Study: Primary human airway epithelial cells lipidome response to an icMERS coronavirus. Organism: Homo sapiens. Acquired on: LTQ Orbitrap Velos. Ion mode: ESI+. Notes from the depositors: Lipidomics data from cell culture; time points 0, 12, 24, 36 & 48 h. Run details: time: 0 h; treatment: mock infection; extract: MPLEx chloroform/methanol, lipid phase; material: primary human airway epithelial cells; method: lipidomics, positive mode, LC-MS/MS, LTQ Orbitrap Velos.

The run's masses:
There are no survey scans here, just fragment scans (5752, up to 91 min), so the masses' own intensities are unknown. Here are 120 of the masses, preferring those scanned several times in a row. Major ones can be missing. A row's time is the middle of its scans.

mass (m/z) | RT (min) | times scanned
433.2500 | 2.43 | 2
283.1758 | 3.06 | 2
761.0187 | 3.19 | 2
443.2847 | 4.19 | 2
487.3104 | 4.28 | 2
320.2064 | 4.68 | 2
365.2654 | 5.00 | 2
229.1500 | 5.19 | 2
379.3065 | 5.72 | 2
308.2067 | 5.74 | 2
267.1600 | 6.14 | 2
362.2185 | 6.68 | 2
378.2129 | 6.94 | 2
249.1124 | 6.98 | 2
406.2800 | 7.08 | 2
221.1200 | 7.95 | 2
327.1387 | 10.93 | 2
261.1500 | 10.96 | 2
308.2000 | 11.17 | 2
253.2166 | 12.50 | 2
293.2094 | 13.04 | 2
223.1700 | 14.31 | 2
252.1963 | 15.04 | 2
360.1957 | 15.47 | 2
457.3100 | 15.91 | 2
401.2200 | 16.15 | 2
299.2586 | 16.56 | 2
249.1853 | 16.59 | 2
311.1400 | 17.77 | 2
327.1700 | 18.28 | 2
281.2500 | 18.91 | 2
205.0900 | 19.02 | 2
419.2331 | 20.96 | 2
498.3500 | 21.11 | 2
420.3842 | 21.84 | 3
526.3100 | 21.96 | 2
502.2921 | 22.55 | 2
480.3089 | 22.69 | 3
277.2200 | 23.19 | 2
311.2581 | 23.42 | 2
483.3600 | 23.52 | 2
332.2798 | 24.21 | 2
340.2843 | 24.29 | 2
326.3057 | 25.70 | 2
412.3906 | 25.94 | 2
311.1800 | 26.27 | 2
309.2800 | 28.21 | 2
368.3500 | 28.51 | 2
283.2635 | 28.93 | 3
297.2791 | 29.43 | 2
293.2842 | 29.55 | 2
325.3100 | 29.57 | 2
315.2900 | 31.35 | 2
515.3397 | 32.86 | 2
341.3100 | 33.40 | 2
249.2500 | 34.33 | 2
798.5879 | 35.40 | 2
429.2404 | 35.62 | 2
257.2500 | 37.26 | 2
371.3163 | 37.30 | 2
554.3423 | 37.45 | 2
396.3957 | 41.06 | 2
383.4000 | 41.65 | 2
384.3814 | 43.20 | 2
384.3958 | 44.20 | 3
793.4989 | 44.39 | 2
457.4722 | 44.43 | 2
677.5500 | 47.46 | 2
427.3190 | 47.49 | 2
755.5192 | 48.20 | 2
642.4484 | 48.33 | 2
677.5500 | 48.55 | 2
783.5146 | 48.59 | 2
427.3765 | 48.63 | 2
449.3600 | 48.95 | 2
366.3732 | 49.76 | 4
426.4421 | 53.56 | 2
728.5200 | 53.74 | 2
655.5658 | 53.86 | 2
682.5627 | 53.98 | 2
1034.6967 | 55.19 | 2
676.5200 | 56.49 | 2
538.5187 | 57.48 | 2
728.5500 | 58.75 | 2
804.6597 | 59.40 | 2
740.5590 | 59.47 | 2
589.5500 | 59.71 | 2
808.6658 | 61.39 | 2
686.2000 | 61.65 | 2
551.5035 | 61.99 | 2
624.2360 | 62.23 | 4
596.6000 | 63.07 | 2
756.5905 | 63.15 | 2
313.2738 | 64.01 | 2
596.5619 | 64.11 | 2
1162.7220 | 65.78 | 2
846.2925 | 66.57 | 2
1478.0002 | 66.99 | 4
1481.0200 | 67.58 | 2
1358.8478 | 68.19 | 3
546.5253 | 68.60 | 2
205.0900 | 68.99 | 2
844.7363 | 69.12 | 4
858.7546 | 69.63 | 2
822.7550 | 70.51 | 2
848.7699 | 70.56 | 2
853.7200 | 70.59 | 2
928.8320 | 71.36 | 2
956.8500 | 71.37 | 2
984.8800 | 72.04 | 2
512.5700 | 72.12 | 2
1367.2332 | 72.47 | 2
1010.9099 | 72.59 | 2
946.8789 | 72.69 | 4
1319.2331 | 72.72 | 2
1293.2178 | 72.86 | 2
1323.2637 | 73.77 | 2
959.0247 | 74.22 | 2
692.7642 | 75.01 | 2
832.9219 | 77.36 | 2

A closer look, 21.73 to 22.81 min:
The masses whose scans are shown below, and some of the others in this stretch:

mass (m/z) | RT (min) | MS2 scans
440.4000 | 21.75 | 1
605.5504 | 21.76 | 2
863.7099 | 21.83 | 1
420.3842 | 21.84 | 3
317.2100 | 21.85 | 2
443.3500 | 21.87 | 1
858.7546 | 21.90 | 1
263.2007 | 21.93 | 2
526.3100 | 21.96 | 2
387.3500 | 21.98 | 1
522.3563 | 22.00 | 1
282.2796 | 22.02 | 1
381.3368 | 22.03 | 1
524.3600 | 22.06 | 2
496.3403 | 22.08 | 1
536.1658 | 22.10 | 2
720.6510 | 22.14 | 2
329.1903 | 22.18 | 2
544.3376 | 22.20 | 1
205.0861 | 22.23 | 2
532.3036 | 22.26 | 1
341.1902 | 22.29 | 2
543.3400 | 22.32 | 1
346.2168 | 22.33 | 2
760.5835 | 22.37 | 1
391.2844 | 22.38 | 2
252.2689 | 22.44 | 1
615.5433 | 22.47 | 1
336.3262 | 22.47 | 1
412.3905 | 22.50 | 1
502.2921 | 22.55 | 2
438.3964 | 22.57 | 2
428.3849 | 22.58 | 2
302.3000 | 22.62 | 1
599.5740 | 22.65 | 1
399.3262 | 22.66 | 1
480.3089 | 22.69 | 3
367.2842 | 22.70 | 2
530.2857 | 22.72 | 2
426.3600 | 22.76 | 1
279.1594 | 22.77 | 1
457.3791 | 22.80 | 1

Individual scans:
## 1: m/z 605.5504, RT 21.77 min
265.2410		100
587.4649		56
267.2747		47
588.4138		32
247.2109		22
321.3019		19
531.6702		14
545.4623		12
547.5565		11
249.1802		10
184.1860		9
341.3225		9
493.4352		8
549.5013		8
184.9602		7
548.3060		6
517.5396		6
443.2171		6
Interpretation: Ion formula C39H73O4+; adduct and structure open. This scan alone may not settle the call.

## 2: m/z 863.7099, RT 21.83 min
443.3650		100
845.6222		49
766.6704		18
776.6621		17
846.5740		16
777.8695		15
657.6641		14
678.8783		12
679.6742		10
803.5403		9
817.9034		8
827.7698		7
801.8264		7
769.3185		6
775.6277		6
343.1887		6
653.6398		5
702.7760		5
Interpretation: Ion formula probably C54H96NaO6+. This ion alone may not settle the call.

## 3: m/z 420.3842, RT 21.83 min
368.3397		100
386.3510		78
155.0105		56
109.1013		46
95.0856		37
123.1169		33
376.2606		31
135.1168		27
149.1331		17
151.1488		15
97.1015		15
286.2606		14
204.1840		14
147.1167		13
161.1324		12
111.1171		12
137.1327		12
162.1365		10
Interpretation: Ion formula probably C27H50NO2+.

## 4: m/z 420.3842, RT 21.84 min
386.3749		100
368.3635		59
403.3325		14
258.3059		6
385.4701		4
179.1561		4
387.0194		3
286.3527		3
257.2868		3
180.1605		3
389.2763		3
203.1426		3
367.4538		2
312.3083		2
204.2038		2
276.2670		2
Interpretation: Ion formula probably C27H50NO2+. This scan alone may not settle the call.

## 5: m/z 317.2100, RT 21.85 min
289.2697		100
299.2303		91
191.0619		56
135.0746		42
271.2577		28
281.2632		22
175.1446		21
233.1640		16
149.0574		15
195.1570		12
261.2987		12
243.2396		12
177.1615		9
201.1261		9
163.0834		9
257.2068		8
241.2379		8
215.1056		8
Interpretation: Ion formula C20H29O3+; adduct and structure open. This scan alone may not settle the call. Some main peaks are unassigned, so the spectrum may be mixed.

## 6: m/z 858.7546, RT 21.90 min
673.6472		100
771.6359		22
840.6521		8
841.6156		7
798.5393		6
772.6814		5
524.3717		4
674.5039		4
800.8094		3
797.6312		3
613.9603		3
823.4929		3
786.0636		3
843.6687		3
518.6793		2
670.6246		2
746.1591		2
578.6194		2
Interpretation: Ion formula probably C54H100NO6+. Estimated probability 0.86.
Peak assignments:
- 772.6814 C49H90NO5+
- 673.6472 C45H85O3+

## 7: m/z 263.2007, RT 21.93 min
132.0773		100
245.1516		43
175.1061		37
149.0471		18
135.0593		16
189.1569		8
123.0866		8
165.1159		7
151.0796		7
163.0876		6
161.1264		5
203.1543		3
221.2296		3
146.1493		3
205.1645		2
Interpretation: Ion formula C17H27O2+; adduct and structure open. This scan alone may not settle the call. Some main peaks are unassigned, so the spectrum may be mixed.

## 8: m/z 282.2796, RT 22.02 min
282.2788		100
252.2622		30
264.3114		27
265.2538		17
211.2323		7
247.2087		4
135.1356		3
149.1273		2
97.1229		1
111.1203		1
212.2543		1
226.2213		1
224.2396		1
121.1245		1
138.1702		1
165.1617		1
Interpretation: Ion formula probably C18H36NO+.

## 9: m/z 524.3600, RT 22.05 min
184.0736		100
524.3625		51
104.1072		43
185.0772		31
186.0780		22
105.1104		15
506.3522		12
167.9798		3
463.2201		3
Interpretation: Ion formula probably C26H53NO7P+. The selected precursor is its M+2 isotope peak. Estimated probability 0.60.

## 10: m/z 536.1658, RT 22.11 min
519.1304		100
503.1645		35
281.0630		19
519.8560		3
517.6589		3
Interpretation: Reads as siloxane background ion. This scan alone may not settle the call. Estimated probability 0.93.

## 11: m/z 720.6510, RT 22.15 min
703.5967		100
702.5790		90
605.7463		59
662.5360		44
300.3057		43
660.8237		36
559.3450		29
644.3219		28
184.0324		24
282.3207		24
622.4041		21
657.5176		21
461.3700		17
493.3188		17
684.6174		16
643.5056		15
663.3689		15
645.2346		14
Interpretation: Ion formula probably C45H86NO5+. This scan alone may not settle the call. Some main peaks are unassigned, so the spectrum may be mixed.

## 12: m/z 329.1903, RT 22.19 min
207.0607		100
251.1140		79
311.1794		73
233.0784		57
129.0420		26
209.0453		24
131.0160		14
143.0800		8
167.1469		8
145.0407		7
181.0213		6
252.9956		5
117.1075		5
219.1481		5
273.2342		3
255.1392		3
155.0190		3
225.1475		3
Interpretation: Ion formula C24H25O+; adduct and structure open. This scan alone may not settle the call. Some main peaks are unassigned, so the spectrum may be mixed.

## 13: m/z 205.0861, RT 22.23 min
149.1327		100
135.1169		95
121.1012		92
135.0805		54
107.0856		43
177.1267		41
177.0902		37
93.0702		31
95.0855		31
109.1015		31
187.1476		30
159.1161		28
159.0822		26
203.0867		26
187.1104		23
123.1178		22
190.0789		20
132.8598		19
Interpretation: Ion formula C12H13O3+; adduct and structure open.

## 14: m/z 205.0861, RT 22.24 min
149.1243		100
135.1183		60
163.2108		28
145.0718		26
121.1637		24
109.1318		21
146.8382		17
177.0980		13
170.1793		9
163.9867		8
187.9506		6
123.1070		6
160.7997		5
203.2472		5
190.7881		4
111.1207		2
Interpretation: Ion formula C12H13O3+; adduct and structure open. This scan alone may not settle the call. Some main peaks are unassigned, so the spectrum may be mixed.

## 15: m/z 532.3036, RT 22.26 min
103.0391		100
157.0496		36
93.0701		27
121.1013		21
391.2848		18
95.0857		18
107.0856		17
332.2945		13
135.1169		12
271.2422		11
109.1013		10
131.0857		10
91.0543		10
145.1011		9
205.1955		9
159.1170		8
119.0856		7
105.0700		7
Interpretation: Likely formula C26H46NO8P ([M+H]+, ion C26H47NO8P+). Estimated probability 0.83.
Peak assignments:
- 391.2848 C24H39O4+
- 332.2945 C22H38NO+
- 271.2422 C20H31+
- 205.1955 C15H25+
- 159.1170 C12H15+
- 157.0496 C7H9O4+
- 145.1011 C11H13+
- 135.1169 C10H15+
- 131.0857 C10H11+
- 121.1013 C9H13+
- 119.0856 C9H11+
- 109.1013 C8H13+
- 107.0856 C8H11+
- 105.0700 C8H9+
- 103.0391 C4H7O3+
- 95.0857 C7H11+
- 93.0701 C7H9+
- 91.0543 C7H7+

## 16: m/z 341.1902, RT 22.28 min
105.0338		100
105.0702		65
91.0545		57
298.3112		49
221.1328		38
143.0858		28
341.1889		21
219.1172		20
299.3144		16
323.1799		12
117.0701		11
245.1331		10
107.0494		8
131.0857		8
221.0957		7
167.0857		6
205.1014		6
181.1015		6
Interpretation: Ion formula probably C25H25O+. Estimated probability 0.78.
Peak assignments:
- 341.1889 C25H25O+ precursor
- 323.1799 C25H23+
- 245.1331 C19H17+
- 221.1328 C17H17+
- 221.0957 C16H13O+
- 219.1172 C17H15+
- 205.1014 C16H13+
- 181.1015 C14H13+
- 167.0857 C13H11+
- 143.0858 C11H11+
- 131.0857 C10H11+
- 117.0701 C9H9+
- 107.0494 C7H7O+
- 105.0702 C8H9+
- 105.0338 C7H5O+
- 91.0545 C7H7+

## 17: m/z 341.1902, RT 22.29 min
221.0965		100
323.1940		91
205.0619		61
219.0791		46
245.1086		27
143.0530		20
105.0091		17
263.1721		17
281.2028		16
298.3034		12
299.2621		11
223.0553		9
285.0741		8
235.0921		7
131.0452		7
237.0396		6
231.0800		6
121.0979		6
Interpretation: Ion formula probably C25H25O+. This scan alone may not settle the call.

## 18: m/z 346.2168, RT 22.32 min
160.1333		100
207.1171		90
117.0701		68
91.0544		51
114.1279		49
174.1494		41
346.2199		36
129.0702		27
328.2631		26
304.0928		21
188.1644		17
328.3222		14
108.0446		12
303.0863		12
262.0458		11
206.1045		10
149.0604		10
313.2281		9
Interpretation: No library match. No formula scored well. By mass alone: 174.1494 C9H20NO2+, 129.0702 C10H9+, 117.0701 C9H9+, 114.1279 C7H16N+, 91.0544 C7H7+.

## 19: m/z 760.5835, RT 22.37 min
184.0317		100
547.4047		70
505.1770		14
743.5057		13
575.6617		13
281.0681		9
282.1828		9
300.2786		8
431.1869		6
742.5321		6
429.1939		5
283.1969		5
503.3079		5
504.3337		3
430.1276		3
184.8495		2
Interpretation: Ion formula probably C42H83NO8P+. This scan alone may not settle the call.

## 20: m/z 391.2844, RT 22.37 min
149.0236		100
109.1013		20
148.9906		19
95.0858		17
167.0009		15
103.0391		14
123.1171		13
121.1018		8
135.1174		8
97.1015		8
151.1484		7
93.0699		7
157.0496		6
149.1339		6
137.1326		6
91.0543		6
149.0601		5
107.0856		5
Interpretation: Likely formula C24H38O4 ([M+H]+, ion C24H39O4+). This scan alone may not settle the call. Estimated probability 0.84.
Peak assignments:
- 157.0496 C7H9O4+
- 151.1484 C11H19+
- 149.0601 C9H9O2+
- 149.0236 C8H5O3+
- 137.1326 C10H17+
- 135.1174 C10H15+
- 123.1171 C9H15+
- 121.1018 C9H13+
- 109.1013 C8H13+
- 107.0856 C8H11+
- 103.0391 C4H7O3+
- 97.1015 C7H13+
- 95.0858 C7H11+
- 93.0699 C7H9+
- 91.0543 C7H7+

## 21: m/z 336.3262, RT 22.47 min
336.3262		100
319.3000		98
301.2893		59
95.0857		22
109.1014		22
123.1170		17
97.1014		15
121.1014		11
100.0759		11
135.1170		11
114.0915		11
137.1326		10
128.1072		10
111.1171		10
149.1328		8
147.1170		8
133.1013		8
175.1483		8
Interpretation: Ion formula C22H42NO+; adduct and structure open. Estimated probability 0.99.
Peak assignments:
- 336.3262 C22H42NO+ precursor
- 319.3000 C22H39O+
- 301.2893 C22H37+
- 175.1483 C13H19+
- 149.1328 C11H17+
- 147.1170 C11H15+
- 137.1326 C10H17+
- 135.1170 C10H15+
- 133.1013 C10H13+
- 128.1072 C7H14NO+
- 123.1170 C9H15+
- 121.1014 C9H13+
- 114.0915 C6H12NO+
- 111.1171 C8H15+
- 109.1014 C8H13+
- 100.0759 C5H10NO+
- 97.1014 C7H13+
- 95.0857 C7H11+

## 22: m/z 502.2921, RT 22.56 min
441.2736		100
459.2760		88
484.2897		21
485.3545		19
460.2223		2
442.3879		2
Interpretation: Ion formula C23H46NNaO7P+; adduct and structure open. This scan alone may not settle the call.

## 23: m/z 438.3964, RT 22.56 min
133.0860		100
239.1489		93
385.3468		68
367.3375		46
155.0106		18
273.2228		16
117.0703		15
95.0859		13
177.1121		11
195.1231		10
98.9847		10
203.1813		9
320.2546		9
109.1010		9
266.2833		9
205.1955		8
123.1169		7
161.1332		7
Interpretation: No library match. No formula scored well. By mass alone: 161.1332 C12H17+, 123.1169 C9H15+, 117.0703 C9H9+, 109.1010 C8H13+, 95.0859 C7H11+.

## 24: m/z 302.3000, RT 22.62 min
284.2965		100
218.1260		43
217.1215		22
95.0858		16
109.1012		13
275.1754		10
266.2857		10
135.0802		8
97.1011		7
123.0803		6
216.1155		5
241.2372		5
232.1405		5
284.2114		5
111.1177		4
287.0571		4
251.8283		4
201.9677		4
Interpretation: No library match. No formula scored well. By mass alone: 97.1011 C7H13+, 95.0858 C7H11+.

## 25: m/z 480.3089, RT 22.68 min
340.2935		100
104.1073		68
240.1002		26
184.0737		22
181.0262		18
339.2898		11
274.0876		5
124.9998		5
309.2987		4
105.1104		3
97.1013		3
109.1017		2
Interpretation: Ion formula probably C23H47NO7P+. Estimated probability 0.83. Class: Glycerophospholipids.
Peak assignments:
- 339.2898 C21H39O3+
- 240.1002 C8H19NO5P+
- 184.0737 C5H15NO4P+
- 181.0262 C5H10O5P+
- 124.9998 C2H6O4P+
- 104.1073 C5H14NO+

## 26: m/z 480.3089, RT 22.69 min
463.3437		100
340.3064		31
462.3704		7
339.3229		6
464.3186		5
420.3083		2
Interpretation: Ion formula probably C23H47NO7P+. This scan alone may not settle the call. Some main peaks are unassigned, so the spectrum may be mixed.

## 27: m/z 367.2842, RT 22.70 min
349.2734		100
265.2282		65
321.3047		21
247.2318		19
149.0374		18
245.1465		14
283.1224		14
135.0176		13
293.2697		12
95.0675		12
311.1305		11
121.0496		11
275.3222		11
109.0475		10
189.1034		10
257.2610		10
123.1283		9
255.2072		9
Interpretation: Ion formula probably C22H39O4+.

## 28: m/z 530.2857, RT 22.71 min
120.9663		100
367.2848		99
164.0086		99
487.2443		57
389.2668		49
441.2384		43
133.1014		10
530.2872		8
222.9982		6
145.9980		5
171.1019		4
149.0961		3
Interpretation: Ion formula C24H46NNaO8P+; adduct and structure open. Estimated probability 0.97.
Peak assignments:
- 530.2872 C24H46NNaO8P+ precursor
- 487.2443 C22H41NaO8P+
- 389.2668 C22H38NaO4+
- 367.2848 C22H39O4+
- 222.9982 C4H9NaO7P+
- 164.0086 C2H8NNaO4P+
- 145.9980 C2H6NNaO3P+
- 133.1014 C10H13+

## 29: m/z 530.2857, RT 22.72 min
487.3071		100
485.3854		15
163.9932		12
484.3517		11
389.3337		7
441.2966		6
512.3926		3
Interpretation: Ion formula C24H46NNaO8P+; adduct and structure open. This scan alone may not settle the call.

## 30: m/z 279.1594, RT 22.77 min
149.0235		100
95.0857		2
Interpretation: Likely formula C16H22O4 ([M+H]+, ion C16H23O4+). Estimated probability 0.99.
Peak assignments:
- 149.0235 C8H5O3+

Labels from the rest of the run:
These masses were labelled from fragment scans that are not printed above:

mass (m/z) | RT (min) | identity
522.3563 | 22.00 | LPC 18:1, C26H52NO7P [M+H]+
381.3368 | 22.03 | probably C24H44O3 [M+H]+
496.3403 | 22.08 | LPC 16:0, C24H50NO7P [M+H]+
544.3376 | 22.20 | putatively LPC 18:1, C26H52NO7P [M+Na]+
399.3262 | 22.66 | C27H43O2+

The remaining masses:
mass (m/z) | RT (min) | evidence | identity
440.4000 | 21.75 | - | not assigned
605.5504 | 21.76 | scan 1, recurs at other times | probably C39H73O4+ (perhaps background, or a peak's tail)
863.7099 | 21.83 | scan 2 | tentatively C54H96NaO6+
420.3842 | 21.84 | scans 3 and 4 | tentatively C27H50NO2+
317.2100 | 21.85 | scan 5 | probably C20H29O3+ (the spectrum may be mixed)
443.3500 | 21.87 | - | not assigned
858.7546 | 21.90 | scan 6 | tentatively C54H100NO6+
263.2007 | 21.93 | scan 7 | probably C17H27O2+ (the spectrum may be mixed)
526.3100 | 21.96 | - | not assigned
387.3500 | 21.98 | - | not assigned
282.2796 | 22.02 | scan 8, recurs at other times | tentatively C18H36NO+ (perhaps background, or a peak's tail)
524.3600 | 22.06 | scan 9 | perhaps an isotope peak of C26H53NO7P+
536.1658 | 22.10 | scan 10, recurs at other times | probably a siloxane background ion (perhaps background, or a peak's tail)
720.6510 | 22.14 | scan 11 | tentatively C45H86NO5+ (the spectrum may be mixed)
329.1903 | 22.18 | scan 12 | probably C24H25O+ (the spectrum may be mixed)
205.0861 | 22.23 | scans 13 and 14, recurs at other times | probably C12H13O3+ (perhaps background, or a peak's tail)
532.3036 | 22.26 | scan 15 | probably C26H46NO8P [M+H]+
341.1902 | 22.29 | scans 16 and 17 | tentatively C25H25O+
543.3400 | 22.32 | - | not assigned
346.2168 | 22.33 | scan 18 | not assigned
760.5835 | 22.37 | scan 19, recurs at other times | tentatively C42H83NO8P+ (perhaps background, or a peak's tail)
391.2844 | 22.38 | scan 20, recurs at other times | probably C24H38O4 [M+H]+ (perhaps background, or a peak's tail)
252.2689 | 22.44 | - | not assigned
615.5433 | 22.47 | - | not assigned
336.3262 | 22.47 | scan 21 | C22H42NO+
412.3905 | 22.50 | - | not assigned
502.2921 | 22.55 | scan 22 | probably C23H46NNaO7P+
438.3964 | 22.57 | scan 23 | not assigned
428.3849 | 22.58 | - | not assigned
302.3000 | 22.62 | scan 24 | not assigned
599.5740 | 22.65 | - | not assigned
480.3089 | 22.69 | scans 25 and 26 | tentatively C23H47NO7P+
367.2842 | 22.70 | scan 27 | tentatively C22H39O4+
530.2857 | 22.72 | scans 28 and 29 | C24H46NNaO8P+
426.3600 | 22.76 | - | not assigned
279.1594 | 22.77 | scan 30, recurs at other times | probably C16H22O4 [M+H]+ (perhaps background, or a peak's tail)
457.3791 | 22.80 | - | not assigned